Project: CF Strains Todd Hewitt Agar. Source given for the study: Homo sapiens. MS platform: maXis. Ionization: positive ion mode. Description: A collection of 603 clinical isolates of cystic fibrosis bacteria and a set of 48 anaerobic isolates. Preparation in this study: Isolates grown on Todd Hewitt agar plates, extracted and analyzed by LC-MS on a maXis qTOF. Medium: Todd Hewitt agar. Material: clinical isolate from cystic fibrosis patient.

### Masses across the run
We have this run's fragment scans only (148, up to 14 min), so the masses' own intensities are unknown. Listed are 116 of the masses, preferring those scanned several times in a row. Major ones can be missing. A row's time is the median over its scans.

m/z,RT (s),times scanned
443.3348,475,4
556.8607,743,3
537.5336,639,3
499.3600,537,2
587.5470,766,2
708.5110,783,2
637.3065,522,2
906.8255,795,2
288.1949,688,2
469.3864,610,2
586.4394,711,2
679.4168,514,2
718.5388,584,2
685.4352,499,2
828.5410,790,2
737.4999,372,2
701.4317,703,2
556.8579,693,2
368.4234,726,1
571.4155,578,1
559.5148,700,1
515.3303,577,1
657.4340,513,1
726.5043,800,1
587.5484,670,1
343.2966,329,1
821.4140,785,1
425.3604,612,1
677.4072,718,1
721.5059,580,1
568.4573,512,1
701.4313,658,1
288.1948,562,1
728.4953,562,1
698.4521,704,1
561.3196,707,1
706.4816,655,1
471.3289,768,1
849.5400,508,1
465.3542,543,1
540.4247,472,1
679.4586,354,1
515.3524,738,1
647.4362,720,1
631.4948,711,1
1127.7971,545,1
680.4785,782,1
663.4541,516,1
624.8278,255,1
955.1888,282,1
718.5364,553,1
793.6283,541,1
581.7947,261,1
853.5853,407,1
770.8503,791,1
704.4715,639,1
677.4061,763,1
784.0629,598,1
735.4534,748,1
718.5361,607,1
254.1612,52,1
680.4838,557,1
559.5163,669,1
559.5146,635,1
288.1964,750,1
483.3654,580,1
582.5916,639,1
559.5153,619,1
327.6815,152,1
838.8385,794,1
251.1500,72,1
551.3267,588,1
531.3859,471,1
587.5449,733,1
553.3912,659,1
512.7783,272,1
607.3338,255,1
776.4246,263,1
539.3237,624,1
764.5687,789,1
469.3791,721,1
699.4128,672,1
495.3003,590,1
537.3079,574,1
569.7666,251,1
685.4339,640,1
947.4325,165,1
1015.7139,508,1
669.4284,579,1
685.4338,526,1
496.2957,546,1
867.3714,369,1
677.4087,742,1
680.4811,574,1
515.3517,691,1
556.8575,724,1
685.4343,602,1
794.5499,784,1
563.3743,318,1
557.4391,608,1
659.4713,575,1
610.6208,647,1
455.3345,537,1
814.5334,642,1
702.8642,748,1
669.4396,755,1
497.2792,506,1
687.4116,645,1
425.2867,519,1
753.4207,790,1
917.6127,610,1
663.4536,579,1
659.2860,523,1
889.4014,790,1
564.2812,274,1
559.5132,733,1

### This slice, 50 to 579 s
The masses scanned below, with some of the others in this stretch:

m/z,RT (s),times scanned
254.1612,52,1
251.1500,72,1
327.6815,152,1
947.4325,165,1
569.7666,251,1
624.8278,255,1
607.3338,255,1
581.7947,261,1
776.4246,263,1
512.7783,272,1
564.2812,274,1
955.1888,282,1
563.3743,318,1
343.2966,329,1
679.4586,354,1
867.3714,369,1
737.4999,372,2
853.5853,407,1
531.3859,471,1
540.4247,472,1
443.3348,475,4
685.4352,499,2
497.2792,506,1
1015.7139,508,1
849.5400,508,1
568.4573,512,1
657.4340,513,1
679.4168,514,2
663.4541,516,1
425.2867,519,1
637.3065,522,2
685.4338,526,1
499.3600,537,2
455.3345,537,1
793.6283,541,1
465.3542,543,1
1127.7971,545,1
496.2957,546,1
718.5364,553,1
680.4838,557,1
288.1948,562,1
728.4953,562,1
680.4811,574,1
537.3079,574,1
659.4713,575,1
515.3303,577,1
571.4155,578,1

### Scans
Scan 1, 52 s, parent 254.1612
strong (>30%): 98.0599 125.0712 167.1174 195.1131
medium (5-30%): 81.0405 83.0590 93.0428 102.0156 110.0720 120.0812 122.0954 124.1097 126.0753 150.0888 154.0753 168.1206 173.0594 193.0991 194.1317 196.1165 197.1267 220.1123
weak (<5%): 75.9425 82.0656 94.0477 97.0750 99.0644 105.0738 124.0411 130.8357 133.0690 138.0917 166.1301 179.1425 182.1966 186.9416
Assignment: Fragments: 195.1131 C10H15N2O2+, 167.1174 C9H15N2O+, 125.0712 C6H9N2O+, 122.0954 C8H12N+, 98.0599 C5H8NO+, 83.0590 C4H7N2+. [M+H]+ of C11H19N5O2; a weak lead is Verpacamide A, NC(N)=NCCCC1NC(=O)C2CCCN2C1=O or something close to it. Likely class: Carboxylic acids and derivatives.

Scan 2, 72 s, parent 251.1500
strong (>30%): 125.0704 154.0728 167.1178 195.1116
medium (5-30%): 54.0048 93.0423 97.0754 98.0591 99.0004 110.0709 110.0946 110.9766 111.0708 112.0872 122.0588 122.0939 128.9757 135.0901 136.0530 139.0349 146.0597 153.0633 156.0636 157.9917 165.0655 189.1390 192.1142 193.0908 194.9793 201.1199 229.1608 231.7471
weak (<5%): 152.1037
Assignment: By mass alone: 97.0754 C5H9N2+. Formula candidates: C12H19N4O2+, score 0.12.

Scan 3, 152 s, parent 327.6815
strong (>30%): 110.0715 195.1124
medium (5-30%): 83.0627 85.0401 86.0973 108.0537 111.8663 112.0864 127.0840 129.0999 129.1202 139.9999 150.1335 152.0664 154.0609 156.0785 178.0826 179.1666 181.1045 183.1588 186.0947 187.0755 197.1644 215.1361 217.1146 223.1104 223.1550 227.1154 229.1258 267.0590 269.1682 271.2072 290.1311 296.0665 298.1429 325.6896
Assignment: By mass alone: 86.0973 C5H12N+, 85.0401 C3H5N2O+.

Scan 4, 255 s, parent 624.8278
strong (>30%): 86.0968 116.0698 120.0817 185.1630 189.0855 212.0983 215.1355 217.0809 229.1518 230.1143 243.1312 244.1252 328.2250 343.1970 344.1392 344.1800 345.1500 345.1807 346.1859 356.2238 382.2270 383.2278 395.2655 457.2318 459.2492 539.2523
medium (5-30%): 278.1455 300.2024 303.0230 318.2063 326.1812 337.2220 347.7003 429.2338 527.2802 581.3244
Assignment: By mass alone: 120.0817 C8H10N+, 116.0698 C5H10NO2+, 86.0968 C5H12N+. Often a marker: 120.0817 (phenylalanine immonium), 86.0968 (leucine or isoleucine immonium); isomers are possible.

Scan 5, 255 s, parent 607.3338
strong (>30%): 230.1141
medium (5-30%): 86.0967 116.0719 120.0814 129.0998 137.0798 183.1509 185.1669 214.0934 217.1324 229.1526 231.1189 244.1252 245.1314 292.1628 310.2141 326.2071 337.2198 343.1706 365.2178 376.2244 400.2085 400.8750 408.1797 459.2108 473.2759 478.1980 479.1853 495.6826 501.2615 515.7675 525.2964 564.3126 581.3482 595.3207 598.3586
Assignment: By mass alone: 120.0814 C8H10N+, 86.0967 C5H12N+. Often a marker: 120.0814 (phenylalanine immonium); isomers are possible.

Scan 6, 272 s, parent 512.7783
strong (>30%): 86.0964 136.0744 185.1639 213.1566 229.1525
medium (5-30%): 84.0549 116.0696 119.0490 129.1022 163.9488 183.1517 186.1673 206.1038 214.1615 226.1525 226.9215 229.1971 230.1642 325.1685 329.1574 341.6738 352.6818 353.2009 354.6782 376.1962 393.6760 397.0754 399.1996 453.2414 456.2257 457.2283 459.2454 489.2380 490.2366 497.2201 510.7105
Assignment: By mass alone: 116.0696 C5H10NO2+, 86.0964 C5H12N+. Often a marker: 86.0964 (leucine or isoleucine immonium); isomers are possible.

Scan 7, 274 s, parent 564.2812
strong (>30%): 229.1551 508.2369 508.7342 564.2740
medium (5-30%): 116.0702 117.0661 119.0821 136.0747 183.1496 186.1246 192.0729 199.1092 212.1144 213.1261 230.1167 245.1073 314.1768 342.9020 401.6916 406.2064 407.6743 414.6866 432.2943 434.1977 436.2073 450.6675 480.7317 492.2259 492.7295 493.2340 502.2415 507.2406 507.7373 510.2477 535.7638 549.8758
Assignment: Precursor loses 3 H2O to 510.2477. By mass alone: 116.0702 C5H10NO2+.

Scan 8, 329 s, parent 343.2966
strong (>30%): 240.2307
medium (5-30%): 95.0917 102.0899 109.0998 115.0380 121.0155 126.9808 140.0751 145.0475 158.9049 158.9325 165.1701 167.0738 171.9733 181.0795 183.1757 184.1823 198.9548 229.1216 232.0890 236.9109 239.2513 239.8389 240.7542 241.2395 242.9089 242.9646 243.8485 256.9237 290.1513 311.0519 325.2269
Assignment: Assigned product ions: 240.2307 C15H30NO+, 115.0380 C5H7O3+, 109.0998 C8H13+, 102.0899 C5H12NO+. Ion formula probably C19H39N2O3+.

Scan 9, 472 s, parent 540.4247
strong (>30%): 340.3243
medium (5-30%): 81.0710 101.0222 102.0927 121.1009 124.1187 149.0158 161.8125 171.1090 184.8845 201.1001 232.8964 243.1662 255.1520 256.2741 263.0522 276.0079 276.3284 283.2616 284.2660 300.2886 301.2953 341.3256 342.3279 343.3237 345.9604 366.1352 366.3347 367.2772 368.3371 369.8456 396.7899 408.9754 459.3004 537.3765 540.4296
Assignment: Peaks explained: 300.2886 C18H38NO2+, 283.2616 C18H35O2+, 121.1009 C9H13+. Ion formula probably C31H58NO6+.

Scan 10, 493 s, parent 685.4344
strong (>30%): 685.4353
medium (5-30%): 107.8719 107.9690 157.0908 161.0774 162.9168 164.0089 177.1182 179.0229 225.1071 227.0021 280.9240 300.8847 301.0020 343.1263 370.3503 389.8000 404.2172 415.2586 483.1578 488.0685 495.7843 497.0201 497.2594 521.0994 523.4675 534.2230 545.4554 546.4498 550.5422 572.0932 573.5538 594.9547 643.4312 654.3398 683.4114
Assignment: Ion formula C42H63NaO4P+; adduct and structure open. This ion alone may not settle the call. Some main peaks are unassigned, so the spectrum may be mixed.

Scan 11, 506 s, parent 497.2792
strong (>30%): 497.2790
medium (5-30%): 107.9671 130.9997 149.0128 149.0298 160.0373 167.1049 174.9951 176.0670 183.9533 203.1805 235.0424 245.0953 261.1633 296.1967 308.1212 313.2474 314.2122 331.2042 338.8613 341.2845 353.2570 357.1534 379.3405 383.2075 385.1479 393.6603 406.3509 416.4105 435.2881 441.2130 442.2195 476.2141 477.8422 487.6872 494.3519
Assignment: Precursor loses C4H8 to 441.2130. Ion formula probably C28H43NaO4P+. This ion alone may not settle the call.

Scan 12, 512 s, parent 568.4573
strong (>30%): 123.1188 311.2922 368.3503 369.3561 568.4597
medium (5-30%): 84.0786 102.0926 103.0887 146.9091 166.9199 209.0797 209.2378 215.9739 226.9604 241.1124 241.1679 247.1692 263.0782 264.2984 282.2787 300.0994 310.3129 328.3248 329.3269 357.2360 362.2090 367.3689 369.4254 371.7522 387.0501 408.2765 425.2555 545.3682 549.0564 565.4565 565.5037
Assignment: Ion formula probably C33H62NO6+. This scan alone may not settle the call.

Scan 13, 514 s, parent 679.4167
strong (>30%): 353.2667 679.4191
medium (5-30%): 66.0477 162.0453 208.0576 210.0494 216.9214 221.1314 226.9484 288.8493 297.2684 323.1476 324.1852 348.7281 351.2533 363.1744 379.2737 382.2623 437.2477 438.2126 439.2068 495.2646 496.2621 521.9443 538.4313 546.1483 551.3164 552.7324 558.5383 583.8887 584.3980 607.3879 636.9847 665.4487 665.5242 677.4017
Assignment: Ion formula probably C39H60NaO8+. This ion alone may not settle the call.

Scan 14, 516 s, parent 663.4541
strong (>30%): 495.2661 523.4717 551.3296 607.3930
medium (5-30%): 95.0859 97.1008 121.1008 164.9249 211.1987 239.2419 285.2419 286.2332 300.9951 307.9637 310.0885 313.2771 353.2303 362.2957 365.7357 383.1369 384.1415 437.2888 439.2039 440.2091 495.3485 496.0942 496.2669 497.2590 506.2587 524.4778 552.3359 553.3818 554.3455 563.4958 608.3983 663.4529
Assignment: Precursor loses C4H8 to 607.3930. Fragments: 607.3930 C38H56O4P+, 551.3296 C34H48O4P+, 495.2661 C30H40O4P+, 439.2039 C26H32O4P+, 121.1008 C9H13+, 97.1008 C7H13+. Ion C42H64O4P+, likely [M+H]+ of C42H63O4P; structure open. Likely class: Organic phosphoric acids and derivatives.
Structure candidates for C42H63O4P [M+H]+, most likely first: Tris(2,4-di-tert-butylphenyl)phosphate, CC(C)(C)c1ccc(OP(=O)(Oc2ccc(C(C)(C)C)cc2C(C)(C)C)Oc2ccc(C(C)(C)C)cc2C(C)(C)C)c(C(C)(C)C)c1: 43%; tris(2,6-ditert-butylphenyl) phosphate, CC(C)(C)c1cccc(C(C)(C)C)c1OP(=O)(Oc1c(C(C)(C)C)cccc1C(C)(C)C)Oc1c(C(C)(C)C)cccc1C(C)(C)C: 9%; tris(2,5-ditert-butylphenyl) phosphate, CC(C)(C)c1ccc(C(C)(C)C)c(OP(=O)(Oc2cc(C(C)(C)C)ccc2C(C)(C)C)Oc2cc(C(C)(C)C)ccc2C(C)(C)C)c1: 3%; none of these: 45%

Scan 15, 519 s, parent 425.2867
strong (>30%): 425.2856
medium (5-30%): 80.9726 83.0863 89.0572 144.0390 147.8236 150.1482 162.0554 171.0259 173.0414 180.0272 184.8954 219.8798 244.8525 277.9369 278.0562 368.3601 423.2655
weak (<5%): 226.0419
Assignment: Ion formula probably C22H42NaO6+. This scan alone may not settle the call.

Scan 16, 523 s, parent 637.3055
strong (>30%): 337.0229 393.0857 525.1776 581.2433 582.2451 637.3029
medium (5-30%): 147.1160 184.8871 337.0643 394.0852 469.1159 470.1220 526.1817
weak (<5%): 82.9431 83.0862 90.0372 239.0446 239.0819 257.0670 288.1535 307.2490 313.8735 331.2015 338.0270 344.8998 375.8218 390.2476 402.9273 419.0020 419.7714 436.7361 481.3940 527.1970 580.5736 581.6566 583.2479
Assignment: Precursor loses C4H8 to 581.2433. Ion formula probably C33H51O8P2+.
Structure candidates for C33H50O8P2 [M+H]+, most likely first: CC(C)(C)c1ccc(OP2(=O)OCC3(CO2)COP(=O)(Oc2ccc(C(C)(C)C)cc2C(C)(C)C)OC3)c(C(C)(C)C)c1: 47%; none of these: 53%

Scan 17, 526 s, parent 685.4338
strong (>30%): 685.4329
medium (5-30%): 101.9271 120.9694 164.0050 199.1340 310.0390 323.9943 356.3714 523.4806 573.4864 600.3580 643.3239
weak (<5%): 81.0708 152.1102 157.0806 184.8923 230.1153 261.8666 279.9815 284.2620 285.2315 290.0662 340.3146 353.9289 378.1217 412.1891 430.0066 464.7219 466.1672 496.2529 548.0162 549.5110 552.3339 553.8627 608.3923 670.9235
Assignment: Ion formula C42H63NaO4P+; adduct and structure open. This ion alone may not settle the call.

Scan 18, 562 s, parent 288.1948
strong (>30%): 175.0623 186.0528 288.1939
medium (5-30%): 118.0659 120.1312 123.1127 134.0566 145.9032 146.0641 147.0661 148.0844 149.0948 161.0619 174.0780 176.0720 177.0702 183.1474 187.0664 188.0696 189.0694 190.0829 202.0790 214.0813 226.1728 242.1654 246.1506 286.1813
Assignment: Assigned ions: 188.0696 C11H10NO2+, 118.0659 C8H8N+. Ion formula probably C18H26NO2+.

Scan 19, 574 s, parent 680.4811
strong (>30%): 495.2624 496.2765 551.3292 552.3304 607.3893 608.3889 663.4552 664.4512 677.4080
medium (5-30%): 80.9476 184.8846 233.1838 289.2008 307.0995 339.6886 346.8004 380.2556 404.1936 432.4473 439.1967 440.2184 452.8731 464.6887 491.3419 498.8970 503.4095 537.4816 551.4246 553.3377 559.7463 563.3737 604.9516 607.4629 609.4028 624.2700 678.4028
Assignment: Precursor loses NH3 to 663.4552. Assigned product ions: 607.3893 C38H56O4P+, 551.3292 C34H48O4P+. Ion formula probably C42H67NO4P+.

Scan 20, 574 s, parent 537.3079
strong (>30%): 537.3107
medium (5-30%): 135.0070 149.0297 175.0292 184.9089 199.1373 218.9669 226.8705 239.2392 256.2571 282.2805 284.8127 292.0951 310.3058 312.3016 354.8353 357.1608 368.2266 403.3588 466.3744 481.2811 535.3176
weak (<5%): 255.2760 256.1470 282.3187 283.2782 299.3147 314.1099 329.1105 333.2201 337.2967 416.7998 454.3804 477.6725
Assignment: Ion formula probably C31H47NaO4P+. This ion alone may not settle the call.

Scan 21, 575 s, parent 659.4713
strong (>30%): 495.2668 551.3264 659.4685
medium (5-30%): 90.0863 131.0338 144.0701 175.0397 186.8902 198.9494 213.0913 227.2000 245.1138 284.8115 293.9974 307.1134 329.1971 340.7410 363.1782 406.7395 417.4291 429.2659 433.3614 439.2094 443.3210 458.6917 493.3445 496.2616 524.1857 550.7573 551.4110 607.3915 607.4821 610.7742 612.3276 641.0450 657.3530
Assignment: Ion formula probably C34H68NaO10+. This ion alone may not settle the call. Some main peaks are unassigned, so the spectrum may be mixed.

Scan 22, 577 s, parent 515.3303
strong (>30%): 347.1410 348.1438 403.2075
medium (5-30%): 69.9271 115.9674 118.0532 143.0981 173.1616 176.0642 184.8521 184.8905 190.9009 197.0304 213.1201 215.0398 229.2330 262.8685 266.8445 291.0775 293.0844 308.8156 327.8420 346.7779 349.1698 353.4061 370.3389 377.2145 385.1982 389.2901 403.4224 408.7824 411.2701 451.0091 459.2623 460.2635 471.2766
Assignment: Ion formula probably C31H48O4P+. This scan alone may not settle the call. Some main peaks are unassigned, so the spectrum may be mixed.

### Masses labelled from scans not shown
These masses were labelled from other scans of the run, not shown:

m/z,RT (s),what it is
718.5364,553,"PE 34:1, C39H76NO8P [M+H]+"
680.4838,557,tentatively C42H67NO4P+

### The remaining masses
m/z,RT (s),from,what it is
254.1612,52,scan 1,"tentatively Verpacamide A or an isomer, C11H19N5O2 [M+H]+"
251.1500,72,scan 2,unassigned
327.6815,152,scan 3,unassigned
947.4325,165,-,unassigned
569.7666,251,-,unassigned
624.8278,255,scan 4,unassigned
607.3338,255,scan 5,unassigned
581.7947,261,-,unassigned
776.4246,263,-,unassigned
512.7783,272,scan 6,unassigned
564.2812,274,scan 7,unassigned
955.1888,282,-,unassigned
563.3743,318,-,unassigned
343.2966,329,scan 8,tentatively C19H39N2O3+
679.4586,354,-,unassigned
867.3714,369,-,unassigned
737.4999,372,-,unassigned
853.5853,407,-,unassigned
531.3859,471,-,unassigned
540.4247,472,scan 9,tentatively C31H58NO6+
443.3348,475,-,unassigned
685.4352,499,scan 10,probably C42H63NaO4P+ (the spectrum may be mixed)
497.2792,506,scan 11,tentatively C28H43NaO4P+
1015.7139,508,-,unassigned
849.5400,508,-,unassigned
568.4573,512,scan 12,tentatively C33H62NO6+
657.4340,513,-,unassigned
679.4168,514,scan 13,tentatively C39H60NaO8+
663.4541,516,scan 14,probably C42H63O4P [M+H]+
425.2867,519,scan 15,tentatively C22H42NaO6+
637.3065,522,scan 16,tentatively C33H51O8P2+
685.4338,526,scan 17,probably C42H63NaO4P+
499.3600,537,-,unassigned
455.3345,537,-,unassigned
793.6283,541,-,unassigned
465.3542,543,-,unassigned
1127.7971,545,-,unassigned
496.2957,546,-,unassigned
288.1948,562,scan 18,tentatively C18H26NO2+
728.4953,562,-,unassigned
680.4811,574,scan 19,tentatively C42H67NO4P+
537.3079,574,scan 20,tentatively C31H47NaO4P+
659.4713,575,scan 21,tentatively C34H68NaO10+ (the spectrum may be mixed)
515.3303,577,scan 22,tentatively C31H48O4P+ (the spectrum may be mixed)
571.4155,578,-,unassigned